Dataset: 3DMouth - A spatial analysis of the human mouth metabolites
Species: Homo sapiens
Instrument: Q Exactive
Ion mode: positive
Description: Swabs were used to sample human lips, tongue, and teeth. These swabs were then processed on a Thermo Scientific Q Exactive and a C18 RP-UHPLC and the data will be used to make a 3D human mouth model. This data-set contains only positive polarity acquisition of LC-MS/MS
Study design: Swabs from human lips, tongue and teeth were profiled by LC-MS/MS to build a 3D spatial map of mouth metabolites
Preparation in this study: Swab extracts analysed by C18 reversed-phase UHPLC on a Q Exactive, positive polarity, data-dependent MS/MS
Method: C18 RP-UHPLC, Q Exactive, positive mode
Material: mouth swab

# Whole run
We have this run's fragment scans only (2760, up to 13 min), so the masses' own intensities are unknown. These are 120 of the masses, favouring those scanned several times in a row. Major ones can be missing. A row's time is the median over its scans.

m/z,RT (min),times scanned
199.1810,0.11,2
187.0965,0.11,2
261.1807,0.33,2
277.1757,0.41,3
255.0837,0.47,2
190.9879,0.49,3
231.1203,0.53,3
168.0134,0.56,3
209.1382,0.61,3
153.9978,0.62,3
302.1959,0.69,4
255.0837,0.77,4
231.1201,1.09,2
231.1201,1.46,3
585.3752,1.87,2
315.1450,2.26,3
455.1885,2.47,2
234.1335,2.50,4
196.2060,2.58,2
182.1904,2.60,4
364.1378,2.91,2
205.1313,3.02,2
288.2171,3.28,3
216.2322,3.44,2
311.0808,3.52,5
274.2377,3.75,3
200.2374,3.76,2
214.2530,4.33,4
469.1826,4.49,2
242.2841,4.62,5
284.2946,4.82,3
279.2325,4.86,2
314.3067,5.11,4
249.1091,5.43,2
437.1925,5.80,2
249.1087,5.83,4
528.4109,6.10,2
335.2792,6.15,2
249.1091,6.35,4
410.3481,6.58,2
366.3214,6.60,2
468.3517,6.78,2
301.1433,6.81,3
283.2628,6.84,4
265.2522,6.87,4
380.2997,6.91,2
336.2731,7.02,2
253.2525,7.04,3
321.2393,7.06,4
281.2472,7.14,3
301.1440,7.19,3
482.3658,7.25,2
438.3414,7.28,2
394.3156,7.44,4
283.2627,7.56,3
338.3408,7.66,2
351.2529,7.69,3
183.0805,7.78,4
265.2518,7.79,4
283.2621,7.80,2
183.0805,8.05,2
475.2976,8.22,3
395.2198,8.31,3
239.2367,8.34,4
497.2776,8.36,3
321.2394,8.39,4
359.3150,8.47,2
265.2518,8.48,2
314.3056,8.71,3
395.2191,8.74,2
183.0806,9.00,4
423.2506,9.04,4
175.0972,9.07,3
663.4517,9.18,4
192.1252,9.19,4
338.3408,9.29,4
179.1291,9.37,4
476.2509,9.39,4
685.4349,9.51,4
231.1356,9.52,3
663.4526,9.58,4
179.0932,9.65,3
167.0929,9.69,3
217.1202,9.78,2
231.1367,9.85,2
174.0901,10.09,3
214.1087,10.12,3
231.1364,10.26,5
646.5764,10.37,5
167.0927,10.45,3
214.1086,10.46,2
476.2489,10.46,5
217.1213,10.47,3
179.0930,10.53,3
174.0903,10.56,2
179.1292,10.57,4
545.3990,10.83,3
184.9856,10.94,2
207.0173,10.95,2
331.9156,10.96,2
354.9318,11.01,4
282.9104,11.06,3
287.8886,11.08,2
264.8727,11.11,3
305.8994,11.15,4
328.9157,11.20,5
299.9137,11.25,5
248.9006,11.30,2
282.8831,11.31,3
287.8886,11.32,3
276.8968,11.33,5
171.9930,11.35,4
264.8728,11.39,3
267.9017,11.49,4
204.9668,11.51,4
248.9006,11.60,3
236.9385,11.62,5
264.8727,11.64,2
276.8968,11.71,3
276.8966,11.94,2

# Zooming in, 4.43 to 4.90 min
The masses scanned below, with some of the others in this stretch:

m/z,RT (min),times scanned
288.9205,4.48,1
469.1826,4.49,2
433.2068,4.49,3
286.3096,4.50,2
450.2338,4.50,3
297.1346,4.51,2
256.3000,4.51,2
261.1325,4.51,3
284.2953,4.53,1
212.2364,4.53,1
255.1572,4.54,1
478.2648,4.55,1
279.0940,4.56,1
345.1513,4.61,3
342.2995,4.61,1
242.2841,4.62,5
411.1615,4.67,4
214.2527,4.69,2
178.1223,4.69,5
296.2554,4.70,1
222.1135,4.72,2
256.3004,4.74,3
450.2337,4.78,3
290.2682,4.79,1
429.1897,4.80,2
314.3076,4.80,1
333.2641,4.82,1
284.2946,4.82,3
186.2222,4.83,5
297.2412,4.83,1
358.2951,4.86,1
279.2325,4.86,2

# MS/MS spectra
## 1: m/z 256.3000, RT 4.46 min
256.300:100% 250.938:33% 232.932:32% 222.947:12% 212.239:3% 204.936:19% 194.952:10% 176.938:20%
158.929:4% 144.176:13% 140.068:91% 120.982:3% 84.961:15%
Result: Ion formula probably C17H38N+. This spectrum alone may not be enough to confirm it. Much of the strong signal is not assigned to this ion.

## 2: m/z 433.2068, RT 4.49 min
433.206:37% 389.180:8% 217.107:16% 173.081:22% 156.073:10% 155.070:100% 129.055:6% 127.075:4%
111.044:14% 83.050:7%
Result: [M+H]+ of C20H32O10; best candidate, uncertain: 1,4,7,14,17,20-hexaoxacyclohexacosane-8,13,21,26-tetrone, O=C1CCCCC(=O)OCCOCCOC(=O)CCCCC(=O)OCCOCCO1. (p = 0.67). Likely class: Carboxylic acids and derivatives.
Fragment ions:
- 433.206 C20H33O10+ (precursor)
- 389.180 C18H29O9+ loss of C2H4O
- 217.107 C10H17O5+
- 173.081 C8H13O4+
- 155.070 C8H11O3+
- 129.055 C6H9O3+
- 127.075 C7H11O2+
- 111.044 C6H7O2+
- 83.050 C5H7O+
Candidates for C20H32O10 [M+H]+, with the chance of each:
- 67% 1,4,7,14,17,20-hexaoxacyclohexacosane-8,13,21,26-tetrone, O=C1CCCCC(=O)OCCOCCOC(=O)CCCCC(=O)OCCOCCO1
- 33% other

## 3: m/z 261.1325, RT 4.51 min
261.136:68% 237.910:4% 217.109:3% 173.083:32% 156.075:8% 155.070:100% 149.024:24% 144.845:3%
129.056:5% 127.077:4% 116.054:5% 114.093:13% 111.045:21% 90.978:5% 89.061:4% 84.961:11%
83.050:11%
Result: Reads as magnesium adduct ion (MgC12H19N3O2+). (p = 0.65)

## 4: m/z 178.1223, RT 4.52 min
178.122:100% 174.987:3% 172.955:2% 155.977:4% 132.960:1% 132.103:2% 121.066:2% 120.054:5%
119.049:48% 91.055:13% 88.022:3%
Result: The ion is C11H16NO+. This scan alone may not settle the call. (p = 0.95).
Fragment ions:
- 178.122 C11H16NO+ (precursor)
- 119.049 C8H7O+ loss of C3H9N
- 91.055 C7H7+ loss of C4H9NO

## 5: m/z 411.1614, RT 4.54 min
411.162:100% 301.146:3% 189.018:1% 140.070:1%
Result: The ion is C18H28NaO9+. Another ion of the same compound would help confirm this.

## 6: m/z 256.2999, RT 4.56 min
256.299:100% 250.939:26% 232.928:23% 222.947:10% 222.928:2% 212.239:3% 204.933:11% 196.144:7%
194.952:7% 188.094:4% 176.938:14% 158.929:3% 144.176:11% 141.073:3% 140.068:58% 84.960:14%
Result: Ion formula probably C17H38N+. This spectrum alone may not be enough to confirm it. Much of the strong signal is not assigned to this ion.

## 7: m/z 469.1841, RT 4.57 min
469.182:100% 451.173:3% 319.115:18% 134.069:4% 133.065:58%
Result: Ion formula probably C24H30NaO8+. This scan alone may not settle the call. (p = 0.82).
Fragment ions:
- 469.182 C24H30NaO8+ (precursor)
- 451.173 C24H28NaO7+ loss of H2O
- 319.115 C15H20NaO6+ loss of C9H10O2
- 133.065 C9H9O+
Candidates for C24H30O8 [M+Na]+, with the chance of each:
- 10% CC=Cc1cc(OC)c(OC(C)C(OC(C)=O)c2cc(OC)c(O)c(OC)c2)c(OC)c1
- 90% other

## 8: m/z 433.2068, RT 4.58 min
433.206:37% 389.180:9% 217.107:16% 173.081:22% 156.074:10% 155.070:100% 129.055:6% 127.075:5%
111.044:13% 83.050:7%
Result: [M+H]+ of C20H32O10; best candidate, uncertain: 1,4,7,14,17,20-hexaoxacyclohexacosane-8,13,21,26-tetrone, O=C1CCCCC(=O)OCCOCCOC(=O)CCCCC(=O)OCCOCCO1. (p = 0.67). Likely class: Carboxylic acids and derivatives.
Fragment ions:
- 433.206 C20H33O10+ (precursor)
- 389.180 C18H29O9+ loss of C2H4O
- 217.107 C10H17O5+
- 173.081 C8H13O4+
- 155.070 C8H11O3+
- 129.055 C6H9O3+
- 127.075 C7H11O2+
- 111.044 C6H7O2+
- 83.050 C5H7O+
Candidates for C20H32O10 [M+H]+, with the chance of each:
- 67% 1,4,7,14,17,20-hexaoxacyclohexacosane-8,13,21,26-tetrone, O=C1CCCCC(=O)OCCOCCOC(=O)CCCCC(=O)OCCOCCO1
- 33% other

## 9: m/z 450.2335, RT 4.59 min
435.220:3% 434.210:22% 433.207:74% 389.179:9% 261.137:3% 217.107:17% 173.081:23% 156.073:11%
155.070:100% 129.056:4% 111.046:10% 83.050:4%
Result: Likely 1,4,7,14,17,20-hexaoxacyclohexacosane-8,13,21,26-tetrone, O=C1CCCCC(=O)OCCOCCOC(=O)CCCCC(=O)OCCOCCO1 (C20H32O10, [M+NH4]+). (p = 0.74).
Fragment ions:
- 433.207 C20H33O10+ loss of NH3
- 389.179 C18H29O9+ loss of C2H7NO
- 217.107 C10H17O5+
- 173.081 C8H13O4+
- 155.070 C8H11O3+
- 111.046 C6H7O2+
- 83.050 C5H7O+
Candidates for C20H32O10 [M+NH4]+, with the chance of each:
- 74% 1,4,7,14,17,20-hexaoxacyclohexacosane-8,13,21,26-tetrone, O=C1CCCCC(=O)OCCOCCOC(=O)CCCCC(=O)OCCOCCO1
- 26% other

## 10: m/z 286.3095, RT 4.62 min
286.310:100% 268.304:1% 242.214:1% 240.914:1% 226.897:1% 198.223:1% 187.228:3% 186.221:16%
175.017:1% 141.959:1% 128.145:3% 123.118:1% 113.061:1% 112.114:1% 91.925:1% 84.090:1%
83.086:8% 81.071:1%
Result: Ion formula probably C18H40NO+. This scan alone may not settle the call. (p = 0.66).
Fragment ions:
- 286.310 C18H40NO+ (precursor)
- 268.304 C18H38N+ loss of H2O
- 198.223 C13H28N+ loss of C5H12O
- 186.221 C12H28N+ loss of C6H12O
- 128.145 C8H18N+ loss of C10H22O
- 83.086 C6H11+

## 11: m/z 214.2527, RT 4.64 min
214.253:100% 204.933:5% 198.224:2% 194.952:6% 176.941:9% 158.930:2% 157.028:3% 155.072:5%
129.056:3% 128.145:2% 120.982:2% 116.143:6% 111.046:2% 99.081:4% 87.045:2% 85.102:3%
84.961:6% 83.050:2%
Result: Small ions: 128.145 C8H18N+, 116.143 C7H18N+, 85.102 C6H13+.

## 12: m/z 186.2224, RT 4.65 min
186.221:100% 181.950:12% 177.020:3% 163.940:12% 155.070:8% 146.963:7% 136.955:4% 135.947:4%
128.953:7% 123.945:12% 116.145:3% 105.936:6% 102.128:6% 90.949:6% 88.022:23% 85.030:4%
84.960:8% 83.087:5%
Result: Ion formula probably C12H28N+. Possibly formed in the source.

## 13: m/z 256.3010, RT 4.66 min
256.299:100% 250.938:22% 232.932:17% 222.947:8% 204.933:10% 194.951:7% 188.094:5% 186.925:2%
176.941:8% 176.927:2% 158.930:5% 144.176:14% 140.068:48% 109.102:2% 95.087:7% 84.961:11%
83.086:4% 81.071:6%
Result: Small ions: 144.176 C9H22N+.

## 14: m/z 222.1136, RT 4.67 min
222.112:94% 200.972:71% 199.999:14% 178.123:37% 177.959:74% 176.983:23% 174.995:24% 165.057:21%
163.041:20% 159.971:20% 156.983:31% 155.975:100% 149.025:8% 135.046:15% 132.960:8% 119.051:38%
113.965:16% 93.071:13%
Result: The ion is C12H16NO3+. Much of the strong signal is not assigned to this ion.

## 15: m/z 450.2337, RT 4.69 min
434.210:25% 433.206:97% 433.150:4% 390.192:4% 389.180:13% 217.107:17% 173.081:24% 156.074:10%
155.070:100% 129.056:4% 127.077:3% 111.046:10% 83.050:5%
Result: Likely 1,4,7,14,17,20-hexaoxacyclohexacosane-8,13,21,26-tetrone, O=C1CCCCC(=O)OCCOCCOC(=O)CCCCC(=O)OCCOCCO1 (C20H32O10, [M+NH4]+). (p = 0.74). Likely class: Carboxylic acids and derivatives.
Fragment ions:
- 433.206 C20H33O10+ loss of NH3
- 389.180 C18H29O9+ loss of C2H7NO
- 217.107 C10H17O5+
- 173.081 C8H13O4+
- 155.070 C8H11O3+
- 129.056 C6H9O3+
- 111.046 C6H7O2+
- 83.050 C5H7O+
Candidates for C20H32O10 [M+NH4]+, with the chance of each:
- 74% 1,4,7,14,17,20-hexaoxacyclohexacosane-8,13,21,26-tetrone, O=C1CCCCC(=O)OCCOCCOC(=O)CCCCC(=O)OCCOCCO1
- 26% other

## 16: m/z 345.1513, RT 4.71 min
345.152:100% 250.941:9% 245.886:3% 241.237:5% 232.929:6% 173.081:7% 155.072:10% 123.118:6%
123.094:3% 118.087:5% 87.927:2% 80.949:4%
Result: Possibly a dimer of the ion at 173.081. Small ions: 123.118 C9H15+, 123.094 C7H11N2+, 118.087 C5H12NO2+.

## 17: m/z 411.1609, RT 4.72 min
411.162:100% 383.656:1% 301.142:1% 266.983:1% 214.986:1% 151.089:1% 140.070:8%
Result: The ion is C18H28NaO9+. Another ion of the same compound would help confirm this.

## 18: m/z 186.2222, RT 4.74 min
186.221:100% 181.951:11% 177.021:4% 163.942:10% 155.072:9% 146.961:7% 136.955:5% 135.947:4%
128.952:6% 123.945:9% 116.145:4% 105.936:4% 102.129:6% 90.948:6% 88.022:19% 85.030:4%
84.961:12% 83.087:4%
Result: Ion formula probably C12H28N+. Possibly formed in the source.

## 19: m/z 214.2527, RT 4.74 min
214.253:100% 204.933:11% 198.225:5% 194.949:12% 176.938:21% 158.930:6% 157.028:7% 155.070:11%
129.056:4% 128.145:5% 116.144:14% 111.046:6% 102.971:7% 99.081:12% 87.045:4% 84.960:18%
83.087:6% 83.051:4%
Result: Small ions: 128.145 C8H18N+, 116.144 C7H18N+.

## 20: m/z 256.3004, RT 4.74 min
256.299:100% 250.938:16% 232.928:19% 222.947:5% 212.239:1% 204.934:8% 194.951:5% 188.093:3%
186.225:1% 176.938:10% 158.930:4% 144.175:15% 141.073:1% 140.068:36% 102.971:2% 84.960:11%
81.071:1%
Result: Ion formula probably C17H38N+. This scan alone may not settle the call.

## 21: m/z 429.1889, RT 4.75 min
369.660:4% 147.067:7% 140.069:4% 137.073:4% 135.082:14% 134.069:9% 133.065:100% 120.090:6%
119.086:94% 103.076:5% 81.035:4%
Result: Ion formula probably C24H29O7+. (p = 0.88).
Fragment ions:
- 147.067 C6H11O4+
- 135.082 C9H11O+
- 133.065 C9H9O+
- 119.086 C9H11+
- 103.076 C5H11O2+
- 81.035 C5H5O+

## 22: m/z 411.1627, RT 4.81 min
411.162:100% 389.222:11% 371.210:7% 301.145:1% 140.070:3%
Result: The ion is C18H28NaO9+. Another ion of the same compound would help confirm this.

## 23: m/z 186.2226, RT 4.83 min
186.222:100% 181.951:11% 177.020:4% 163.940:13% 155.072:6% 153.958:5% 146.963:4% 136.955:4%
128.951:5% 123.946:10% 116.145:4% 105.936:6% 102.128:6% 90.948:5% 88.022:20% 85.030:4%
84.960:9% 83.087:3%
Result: Ion formula probably C12H28N+. Possibly formed in the source.

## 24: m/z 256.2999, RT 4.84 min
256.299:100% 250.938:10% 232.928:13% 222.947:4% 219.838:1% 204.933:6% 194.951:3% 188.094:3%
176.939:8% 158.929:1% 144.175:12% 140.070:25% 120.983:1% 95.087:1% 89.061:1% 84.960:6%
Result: Ion formula probably C17H38N+. This scan alone may not settle the call.

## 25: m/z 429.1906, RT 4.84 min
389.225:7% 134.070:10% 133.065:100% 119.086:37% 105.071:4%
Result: Ion formula probably C24H29O7+. (p = 0.88).
Fragment ions:
- 133.065 C9H9O+
- 119.086 C9H11+

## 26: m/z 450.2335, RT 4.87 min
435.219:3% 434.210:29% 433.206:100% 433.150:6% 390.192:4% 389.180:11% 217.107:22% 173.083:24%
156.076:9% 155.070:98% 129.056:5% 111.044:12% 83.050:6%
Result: Likely 1,4,7,14,17,20-hexaoxacyclohexacosane-8,13,21,26-tetrone, O=C1CCCCC(=O)OCCOCCOC(=O)CCCCC(=O)OCCOCCO1 (C20H32O10, [M+NH4]+). (p = 0.74).
Fragment ions:
- 433.206 C20H33O10+ loss of NH3
- 389.180 C18H29O9+ loss of C2H7NO
- 217.107 C10H17O5+
- 173.083 C8H13O4+
- 155.070 C8H11O3+
- 129.056 C6H9O3+
- 111.044 C6H7O2+
- 83.050 C5H7O+
Candidates for C20H32O10 [M+NH4]+, with the chance of each:
- 74% 1,4,7,14,17,20-hexaoxacyclohexacosane-8,13,21,26-tetrone, O=C1CCCCC(=O)OCCOCCOC(=O)CCCCC(=O)OCCOCCO1
- 26% other

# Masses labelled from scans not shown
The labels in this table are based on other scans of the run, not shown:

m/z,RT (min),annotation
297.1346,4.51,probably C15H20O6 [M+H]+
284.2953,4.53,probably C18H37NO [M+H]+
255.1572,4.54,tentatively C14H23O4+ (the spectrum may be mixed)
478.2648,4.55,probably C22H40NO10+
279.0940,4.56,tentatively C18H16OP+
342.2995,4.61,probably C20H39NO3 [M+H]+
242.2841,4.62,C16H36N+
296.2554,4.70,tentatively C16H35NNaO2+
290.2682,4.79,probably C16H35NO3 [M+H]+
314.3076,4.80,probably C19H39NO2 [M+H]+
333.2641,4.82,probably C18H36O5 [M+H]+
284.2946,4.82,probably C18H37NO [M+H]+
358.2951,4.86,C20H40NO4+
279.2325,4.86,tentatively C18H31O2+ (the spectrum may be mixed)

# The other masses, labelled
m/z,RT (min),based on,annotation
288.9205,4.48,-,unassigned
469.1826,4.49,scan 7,tentatively C24H30NaO8+
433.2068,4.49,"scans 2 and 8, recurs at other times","tentatively 1,4,7,14,17,20-hexaoxacyclohexacosane-8,13,21,26-tetrone, C20H32O10 [M+H]+, usually a lab contaminant (perhaps background, or a peak's tail)"
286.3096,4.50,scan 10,tentatively C18H40NO+
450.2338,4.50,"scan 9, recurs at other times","likely 1,4,7,14,17,20-hexaoxacyclohexacosane-8,13,21,26-tetrone, C20H32O10 [M+NH4]+, usually a lab contaminant (perhaps background, or a peak's tail)"
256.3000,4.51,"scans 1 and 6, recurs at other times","tentatively C17H38N+ (the spectrum may be mixed) (perhaps background, or a peak's tail)"
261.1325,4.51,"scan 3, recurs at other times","probably a magnesium adduct ion (perhaps background, or a peak's tail)"
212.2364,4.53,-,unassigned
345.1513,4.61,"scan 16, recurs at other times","unassigned (perhaps background, or a peak's tail)"
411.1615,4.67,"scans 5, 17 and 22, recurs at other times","probably C18H28NaO9+ (perhaps background, or a peak's tail)"
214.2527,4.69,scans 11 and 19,unassigned
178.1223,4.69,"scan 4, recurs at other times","probably C11H16NO+ (perhaps background, or a peak's tail)"
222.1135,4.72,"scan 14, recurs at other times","probably C12H16NO3+ (the spectrum may be mixed) (perhaps background, or a peak's tail)"
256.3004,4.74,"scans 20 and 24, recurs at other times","tentatively C17H38N+ (perhaps background, or a peak's tail)"
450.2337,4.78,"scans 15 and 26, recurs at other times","likely 1,4,7,14,17,20-hexaoxacyclohexacosane-8,13,21,26-tetrone, C20H32O10 [M+NH4]+, usually a lab contaminant (perhaps background, or a peak's tail)"
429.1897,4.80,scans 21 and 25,tentatively C24H29O7+
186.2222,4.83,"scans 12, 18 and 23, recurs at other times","tentatively C12H28N+ (perhaps background, or a peak's tail)"
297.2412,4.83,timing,probably [M+H-2H2O]+ of the molecule that gives 333.2641 (C18H36O5)

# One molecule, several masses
- At 4.82 min, 2 masses probably come from one molecule, C18H36O5: 333.2641 [M+H]+ and 297.2412 [M+H-2H2O]+.